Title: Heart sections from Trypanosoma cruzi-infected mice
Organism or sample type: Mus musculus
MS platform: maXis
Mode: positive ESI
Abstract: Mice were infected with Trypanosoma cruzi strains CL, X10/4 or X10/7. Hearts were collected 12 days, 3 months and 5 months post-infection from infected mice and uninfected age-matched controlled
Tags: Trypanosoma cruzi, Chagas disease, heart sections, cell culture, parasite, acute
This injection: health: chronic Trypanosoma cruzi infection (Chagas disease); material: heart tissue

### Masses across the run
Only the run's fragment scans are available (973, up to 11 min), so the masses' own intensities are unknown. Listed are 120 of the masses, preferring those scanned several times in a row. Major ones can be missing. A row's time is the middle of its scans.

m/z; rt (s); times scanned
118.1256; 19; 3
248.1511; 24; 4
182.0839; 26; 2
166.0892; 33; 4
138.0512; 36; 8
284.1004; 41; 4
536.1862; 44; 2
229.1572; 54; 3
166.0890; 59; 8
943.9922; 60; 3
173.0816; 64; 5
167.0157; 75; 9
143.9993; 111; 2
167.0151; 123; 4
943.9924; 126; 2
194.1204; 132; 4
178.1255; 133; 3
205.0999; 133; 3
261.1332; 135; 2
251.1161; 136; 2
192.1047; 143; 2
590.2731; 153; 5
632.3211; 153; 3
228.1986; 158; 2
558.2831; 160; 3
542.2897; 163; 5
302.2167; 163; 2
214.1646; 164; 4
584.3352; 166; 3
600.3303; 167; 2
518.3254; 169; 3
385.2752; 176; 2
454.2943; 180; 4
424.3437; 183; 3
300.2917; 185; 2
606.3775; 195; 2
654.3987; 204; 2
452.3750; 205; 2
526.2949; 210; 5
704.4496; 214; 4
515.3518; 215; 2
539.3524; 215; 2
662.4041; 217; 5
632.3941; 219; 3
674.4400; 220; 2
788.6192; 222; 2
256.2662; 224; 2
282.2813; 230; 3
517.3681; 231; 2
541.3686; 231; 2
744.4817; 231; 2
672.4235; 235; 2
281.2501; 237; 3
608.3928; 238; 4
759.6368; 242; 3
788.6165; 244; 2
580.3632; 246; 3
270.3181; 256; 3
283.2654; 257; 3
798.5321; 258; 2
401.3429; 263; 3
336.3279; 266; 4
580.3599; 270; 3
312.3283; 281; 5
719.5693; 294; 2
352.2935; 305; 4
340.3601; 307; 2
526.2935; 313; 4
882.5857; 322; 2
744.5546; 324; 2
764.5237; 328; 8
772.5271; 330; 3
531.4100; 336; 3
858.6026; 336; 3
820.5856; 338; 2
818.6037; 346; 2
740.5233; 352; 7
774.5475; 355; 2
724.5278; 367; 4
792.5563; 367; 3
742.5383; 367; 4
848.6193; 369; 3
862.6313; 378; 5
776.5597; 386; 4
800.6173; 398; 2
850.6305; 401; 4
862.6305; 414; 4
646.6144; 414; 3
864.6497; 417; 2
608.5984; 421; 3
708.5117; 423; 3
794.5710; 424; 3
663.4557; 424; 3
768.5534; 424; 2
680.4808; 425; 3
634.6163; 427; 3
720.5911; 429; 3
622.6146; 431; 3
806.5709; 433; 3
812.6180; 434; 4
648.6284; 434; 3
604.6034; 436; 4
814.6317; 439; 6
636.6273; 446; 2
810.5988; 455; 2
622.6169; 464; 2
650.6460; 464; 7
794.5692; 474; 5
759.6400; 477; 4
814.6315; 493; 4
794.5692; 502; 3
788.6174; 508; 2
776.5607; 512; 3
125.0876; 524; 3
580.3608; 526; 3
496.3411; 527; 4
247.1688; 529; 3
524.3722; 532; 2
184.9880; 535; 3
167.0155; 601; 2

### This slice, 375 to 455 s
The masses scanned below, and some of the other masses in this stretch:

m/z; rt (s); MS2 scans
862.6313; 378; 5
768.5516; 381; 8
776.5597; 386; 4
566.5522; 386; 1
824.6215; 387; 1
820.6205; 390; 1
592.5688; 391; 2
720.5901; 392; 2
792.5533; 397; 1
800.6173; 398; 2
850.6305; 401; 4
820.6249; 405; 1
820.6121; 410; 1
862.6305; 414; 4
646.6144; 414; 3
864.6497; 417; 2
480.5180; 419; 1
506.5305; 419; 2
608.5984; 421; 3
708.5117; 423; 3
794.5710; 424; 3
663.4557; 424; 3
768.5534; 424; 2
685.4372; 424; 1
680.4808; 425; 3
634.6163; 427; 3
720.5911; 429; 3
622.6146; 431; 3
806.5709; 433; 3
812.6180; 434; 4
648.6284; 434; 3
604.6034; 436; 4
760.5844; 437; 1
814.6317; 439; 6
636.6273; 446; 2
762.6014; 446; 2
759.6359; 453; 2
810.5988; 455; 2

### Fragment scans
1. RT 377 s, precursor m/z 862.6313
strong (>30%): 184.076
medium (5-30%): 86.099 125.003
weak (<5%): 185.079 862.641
PC 42:6, C50H88NO8P, [M+H]+; phosphatidylcholine by its class-specific fragments.

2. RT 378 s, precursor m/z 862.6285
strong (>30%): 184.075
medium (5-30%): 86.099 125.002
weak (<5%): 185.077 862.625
Lipid: PC 42:6 (C50H88NO8P, [M+H]+). Sum composition; the individual chains are not resolved.

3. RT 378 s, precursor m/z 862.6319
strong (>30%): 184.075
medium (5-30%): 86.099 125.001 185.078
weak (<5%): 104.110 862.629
Level 3: PC 42:6 | C50H88NO8P | [M+H]+.

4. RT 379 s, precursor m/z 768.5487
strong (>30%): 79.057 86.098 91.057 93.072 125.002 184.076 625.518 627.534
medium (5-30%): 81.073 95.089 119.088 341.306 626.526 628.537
Assigned product ions: 626.526 C37H73NO4P+, 86.098 C5H12N+. Composition C43H79NO8P+; not identified further. Likely class: Glycerophospholipids.

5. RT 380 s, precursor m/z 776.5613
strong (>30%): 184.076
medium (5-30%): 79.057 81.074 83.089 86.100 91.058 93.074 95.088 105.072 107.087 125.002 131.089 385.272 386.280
Composition C45H79NO7P+; not identified further.

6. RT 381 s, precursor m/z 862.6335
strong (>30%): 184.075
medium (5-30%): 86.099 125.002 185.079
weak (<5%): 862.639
Lipid: PC 42:6 (C50H88NO8P, [M+H]+).

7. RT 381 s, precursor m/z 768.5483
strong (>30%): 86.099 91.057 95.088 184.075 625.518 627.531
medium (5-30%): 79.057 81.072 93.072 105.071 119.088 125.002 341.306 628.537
Best ion formula, uncertain: C43H79NO8P+.

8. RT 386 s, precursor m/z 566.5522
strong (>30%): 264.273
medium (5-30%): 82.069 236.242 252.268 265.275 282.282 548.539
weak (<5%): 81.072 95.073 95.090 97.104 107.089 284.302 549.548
Composition C36H72NO3+; not identified further. A better scan would help confirm this. Much of the strong signal is not assigned to this ion.

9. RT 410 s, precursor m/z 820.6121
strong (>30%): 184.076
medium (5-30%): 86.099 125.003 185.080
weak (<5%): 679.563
Tentatively the lipid PC O-40:6 (C48H86NO7P, [M+H]+). A better scan would help confirm this.

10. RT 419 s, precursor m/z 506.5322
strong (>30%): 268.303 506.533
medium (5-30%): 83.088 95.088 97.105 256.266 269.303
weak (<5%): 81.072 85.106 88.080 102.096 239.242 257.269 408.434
C34H68NO+; most likely C34H67NO as [M+H]+. No structure assigned. A better scan would help confirm this.
Possible structures for C34H67NO [M+H]+ (probability):
N-[(Z)-octadec-9-enyl]hexadecanamide, CCCCCCCCC=CCCCCCCCCNC(=O)CCCCCCCCCCCCCCC 0.33
not listed 0.67

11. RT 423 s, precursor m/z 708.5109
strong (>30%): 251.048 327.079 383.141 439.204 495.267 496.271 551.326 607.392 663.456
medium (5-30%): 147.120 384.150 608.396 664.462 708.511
Losses from the precursor: C2H7N to 663.456.

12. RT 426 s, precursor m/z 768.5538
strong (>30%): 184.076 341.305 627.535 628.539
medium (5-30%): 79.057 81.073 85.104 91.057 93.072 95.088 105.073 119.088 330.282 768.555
Composition C43H79NO8P+; not identified further.

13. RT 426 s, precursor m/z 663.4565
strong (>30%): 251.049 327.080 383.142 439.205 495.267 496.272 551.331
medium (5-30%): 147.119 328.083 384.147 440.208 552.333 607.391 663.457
Fragment formulas: 495.267 C30H40O4P+, 439.205 C26H32O4P+, 383.142 C22H24O4P+. [M+H]+ of C42H63O4P. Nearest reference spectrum Tris(2,4-di-tert-butylphenyl)phosphate, c1c(C(C)(C)C)ccc(OP(=O)(Oc2ccc(C(C)(C)C)cc2C(C)(C)C)Oc2ccc(C(C)(C)C)cc2C(C)(C)C)c1C(C)(C)C; the fit is partial, so an isomer is as likely.

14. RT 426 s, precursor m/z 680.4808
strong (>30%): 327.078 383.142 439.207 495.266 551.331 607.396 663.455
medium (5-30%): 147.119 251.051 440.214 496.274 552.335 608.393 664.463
Comes out with scan 13, and together they fit one molecule, C42H63O4P, as [M+H]+ there and [M+NH4]+ here. Assigned product ions: 663.455 C42H64O4P+, 607.396 C38H56O4P+, 551.331 C34H48O4P+, 495.266 C30H40O4P+, 439.207 C26H32O4P+, 383.142 C22H24O4P+. Likely Tris(2,4-di-tert-butylphenyl)phosphate, CC(C)(C)c1ccc(OP(=O)(Oc2ccc(C(C)(C)C)cc2C(C)(C)C)Oc2ccc(C(C)(C)C)cc2C(C)(C)C)c(C(C)(C)C)c1 (C42H63O4P, [M+NH4]+).
Possible structures for C42H63O4P [M+NH4]+ (probability):
Tris(2,4-di-tert-butylphenyl)phosphate, CC(C)(C)c1ccc(OP(=O)(Oc2ccc(C(C)(C)C)cc2C(C)(C)C)Oc2ccc(C(C)(C)C)cc2C(C)(C)C)c(C(C)(C)C)c1 0.83
not listed 0.17

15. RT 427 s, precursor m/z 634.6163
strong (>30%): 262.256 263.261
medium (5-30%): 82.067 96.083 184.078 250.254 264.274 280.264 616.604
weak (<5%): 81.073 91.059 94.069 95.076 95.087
C41H80NO3+; most likely C41H79NO3 as [M+H]+. No structure assigned. Likely class: Fatty Acyls.

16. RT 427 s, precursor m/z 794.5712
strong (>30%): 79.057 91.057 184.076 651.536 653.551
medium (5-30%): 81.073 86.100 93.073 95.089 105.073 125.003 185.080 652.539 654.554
Composition C45H81NO8P+; not identified further.

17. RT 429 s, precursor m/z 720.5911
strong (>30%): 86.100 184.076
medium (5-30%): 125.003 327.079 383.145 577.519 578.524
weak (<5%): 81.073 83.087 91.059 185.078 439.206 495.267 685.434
Composition C40H83NO7P+; not identified further. Likely class: Glycerophospholipids.

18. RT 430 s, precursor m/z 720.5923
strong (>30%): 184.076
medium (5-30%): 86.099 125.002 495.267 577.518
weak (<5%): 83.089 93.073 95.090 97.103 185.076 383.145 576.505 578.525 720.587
Assigned product ions: 578.525 C33H73NO4P+, 577.518 C37H69O4+. Lipid: PC O-32:0 (C40H82NO7P, [M+H]+).

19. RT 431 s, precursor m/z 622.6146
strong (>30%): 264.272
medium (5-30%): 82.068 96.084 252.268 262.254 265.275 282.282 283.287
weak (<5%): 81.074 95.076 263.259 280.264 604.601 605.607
Level 3: Cer 18:1;O2/22:0 | C40H79NO3 | [M+H]+.

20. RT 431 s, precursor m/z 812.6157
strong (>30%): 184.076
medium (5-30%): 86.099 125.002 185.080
[M+H]+ of PC 38:3, C46H86NO8P.

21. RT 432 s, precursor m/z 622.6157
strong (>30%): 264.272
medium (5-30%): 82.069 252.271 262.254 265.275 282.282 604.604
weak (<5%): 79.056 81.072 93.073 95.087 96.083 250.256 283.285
[M+H]+ of Cer 18:1;O2/22:0, C40H79NO3 (rule-based lipid annotation).

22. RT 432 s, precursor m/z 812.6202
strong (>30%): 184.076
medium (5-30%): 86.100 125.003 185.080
[M+H]+ of PC 38:3, C46H86NO8P.

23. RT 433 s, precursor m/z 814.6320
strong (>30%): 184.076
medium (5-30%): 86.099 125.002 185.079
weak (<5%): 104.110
Level 3: PC 38:2 | C46H88NO8P | [M+H]+.

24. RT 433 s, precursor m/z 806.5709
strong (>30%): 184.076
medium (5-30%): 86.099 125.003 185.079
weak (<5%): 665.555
Level 3: PC 38:6 | C46H80NO8P | [M+H]+.

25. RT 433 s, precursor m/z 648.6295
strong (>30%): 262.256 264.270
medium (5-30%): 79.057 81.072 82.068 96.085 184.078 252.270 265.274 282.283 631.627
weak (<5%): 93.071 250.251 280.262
Assigned product ions: 264.270 C18H34N+, 262.256 C18H32N+. Lipid: Cer 42:2;O2 (C42H81NO3, [M+H]+). Only the total of carbons and double bonds is known.

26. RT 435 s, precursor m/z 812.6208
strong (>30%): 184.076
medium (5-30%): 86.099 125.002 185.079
phosphatidylcholine; PC 38:3; C46H86NO8P; [M+H]+.

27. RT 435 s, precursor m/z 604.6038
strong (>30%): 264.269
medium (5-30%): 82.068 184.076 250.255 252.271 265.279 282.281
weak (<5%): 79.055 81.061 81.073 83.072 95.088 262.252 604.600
Peaks explained: 282.281 C18H36NO+, 264.269 C18H34N+. Level 3: Cer 18:1;O2/22:0 | C40H79NO3 | [M+H-H2O]+. Double-bond positions are not determined.

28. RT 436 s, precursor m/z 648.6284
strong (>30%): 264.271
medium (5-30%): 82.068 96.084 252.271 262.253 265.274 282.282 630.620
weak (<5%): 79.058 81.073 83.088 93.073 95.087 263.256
Lipid: Cer 18:1;O2/24:1 (C42H81NO3, [M+H]+).

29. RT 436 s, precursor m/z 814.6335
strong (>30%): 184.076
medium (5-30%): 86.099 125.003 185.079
Fragments are those of a phosphatidylcholine. Mass fits PC 38:2, C46H88NO8P, as [M+H]+. Only the total of carbons and double bonds is known.

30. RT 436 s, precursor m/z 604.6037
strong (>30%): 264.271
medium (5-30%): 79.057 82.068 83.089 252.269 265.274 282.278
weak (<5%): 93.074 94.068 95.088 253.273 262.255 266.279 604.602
Level 3: Cer 18:1;O2/22:0 | C40H79NO3 | [M+H-H2O]+.

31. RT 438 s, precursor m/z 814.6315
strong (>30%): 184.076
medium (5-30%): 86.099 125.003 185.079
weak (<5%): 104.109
Fragments are those of a phosphatidylcholine. Mass fits PC 38:2, C46H88NO8P, as [M+H]+.

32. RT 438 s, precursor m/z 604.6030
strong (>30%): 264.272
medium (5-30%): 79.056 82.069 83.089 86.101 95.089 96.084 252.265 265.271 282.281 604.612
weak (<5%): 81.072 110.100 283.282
Fragments are those of a ceramide. Mass fits Cer 18:1;O2/22:0, C40H79NO3, as [M+H-H2O]+.

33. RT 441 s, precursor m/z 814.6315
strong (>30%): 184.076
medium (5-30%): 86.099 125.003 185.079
[M+H]+ of PC 38:2, C46H88NO8P (rule-based lipid annotation).

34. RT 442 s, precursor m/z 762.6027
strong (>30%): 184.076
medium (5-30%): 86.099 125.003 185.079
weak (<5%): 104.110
[M+H]+ of PC 34:0, C42H84NO8P.

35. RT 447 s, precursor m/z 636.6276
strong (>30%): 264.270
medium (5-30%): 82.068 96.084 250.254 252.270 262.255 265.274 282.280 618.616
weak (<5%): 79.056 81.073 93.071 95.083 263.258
Assigned ions: 618.616 C41H80NO2+, 282.280 C18H36NO+, 264.270 C18H34N+, 262.255 C18H32N+, 252.270 C17H34N+, 250.254 C17H32N+. [M+H]+ of Cer 18:1;O2/23:0, C41H81NO3 (rule-based lipid annotation).

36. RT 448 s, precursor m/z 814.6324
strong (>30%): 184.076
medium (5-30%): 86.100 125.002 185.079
Fragments are those of a phosphatidylcholine. Mass fits PC 38:2, C46H88NO8P, as [M+H]+. Only the total of carbons and double bonds is known.

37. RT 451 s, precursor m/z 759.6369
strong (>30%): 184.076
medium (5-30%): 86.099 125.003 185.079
Lipid: SM 38:1;O2 (C43H87N2O6P, [M+H]+).

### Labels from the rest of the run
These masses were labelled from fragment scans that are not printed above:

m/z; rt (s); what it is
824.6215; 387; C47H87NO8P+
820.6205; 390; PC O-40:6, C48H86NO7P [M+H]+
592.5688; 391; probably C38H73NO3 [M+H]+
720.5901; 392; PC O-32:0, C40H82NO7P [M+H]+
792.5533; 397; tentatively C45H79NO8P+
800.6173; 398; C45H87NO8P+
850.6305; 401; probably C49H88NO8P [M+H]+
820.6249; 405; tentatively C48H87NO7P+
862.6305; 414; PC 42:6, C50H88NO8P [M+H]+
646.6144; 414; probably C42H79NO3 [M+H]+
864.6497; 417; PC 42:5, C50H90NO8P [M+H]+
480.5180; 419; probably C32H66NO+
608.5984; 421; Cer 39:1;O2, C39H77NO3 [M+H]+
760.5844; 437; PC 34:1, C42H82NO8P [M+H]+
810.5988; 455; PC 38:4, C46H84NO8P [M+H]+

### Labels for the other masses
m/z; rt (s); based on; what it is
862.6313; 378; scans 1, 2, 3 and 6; PC 42:6, C50H88NO8P [M+H]+
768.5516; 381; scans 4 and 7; C43H79NO8P+
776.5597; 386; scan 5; C45H79NO7P+
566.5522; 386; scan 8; probably C36H72NO3+ (the spectrum may be mixed)
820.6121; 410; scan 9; tentatively PC O-40:6, C48H86NO7P [M+H]+
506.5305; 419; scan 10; probably C34H67NO [M+H]+
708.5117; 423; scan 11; no label
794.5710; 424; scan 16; C45H81NO8P+
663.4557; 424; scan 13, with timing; probably [M+H]+ of the molecule that gives 680.4808 (likely Tris(2,4-di-tert-butylphenyl)phosphate), usually a lab contaminant
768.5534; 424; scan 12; C43H79NO8P+
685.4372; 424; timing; probably [M+Na]+ of the molecule that gives 680.4808 (likely Tris(2,4-di-tert-butylphenyl)phosphate), usually a lab contaminant
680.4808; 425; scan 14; likely Tris(2,4-di-tert-butylphenyl)phosphate, C42H63O4P [M+NH4]+, usually a lab contaminant
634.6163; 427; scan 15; probably C41H79NO3 [M+H]+
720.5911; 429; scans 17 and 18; PC O-32:0, C40H82NO7P [M+H]+
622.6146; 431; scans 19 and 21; Cer 18:1;O2/22:0, C40H79NO3 [M+H]+
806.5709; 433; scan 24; PC 38:6, C46H80NO8P [M+H]+
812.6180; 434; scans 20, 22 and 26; PC 38:3, C46H86NO8P [M+H]+
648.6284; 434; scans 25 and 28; Cer 42:2;O2, C42H81NO3 [M+H]+
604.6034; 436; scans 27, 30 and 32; Cer 18:1;O2/22:0, C40H79NO3 [M+H-H2O]+
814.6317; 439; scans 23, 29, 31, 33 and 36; PC 38:2, C46H88NO8P [M+H]+
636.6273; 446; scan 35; Cer 18:1;O2/23:0, C41H81NO3 [M+H]+
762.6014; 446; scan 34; PC 34:0, C42H84NO8P [M+H]+
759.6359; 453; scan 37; SM 38:1;O2, C43H87N2O6P [M+H]+

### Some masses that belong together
- At 425 s, 3 masses probably come from one molecule, likely Tris(2,4-di-tert-butylphenyl)phosphate (C42H63O4P), usually a lab contaminant: 680.4808 [M+NH4]+, 663.4557 [M+H]+ and 685.4372 [M+Na]+.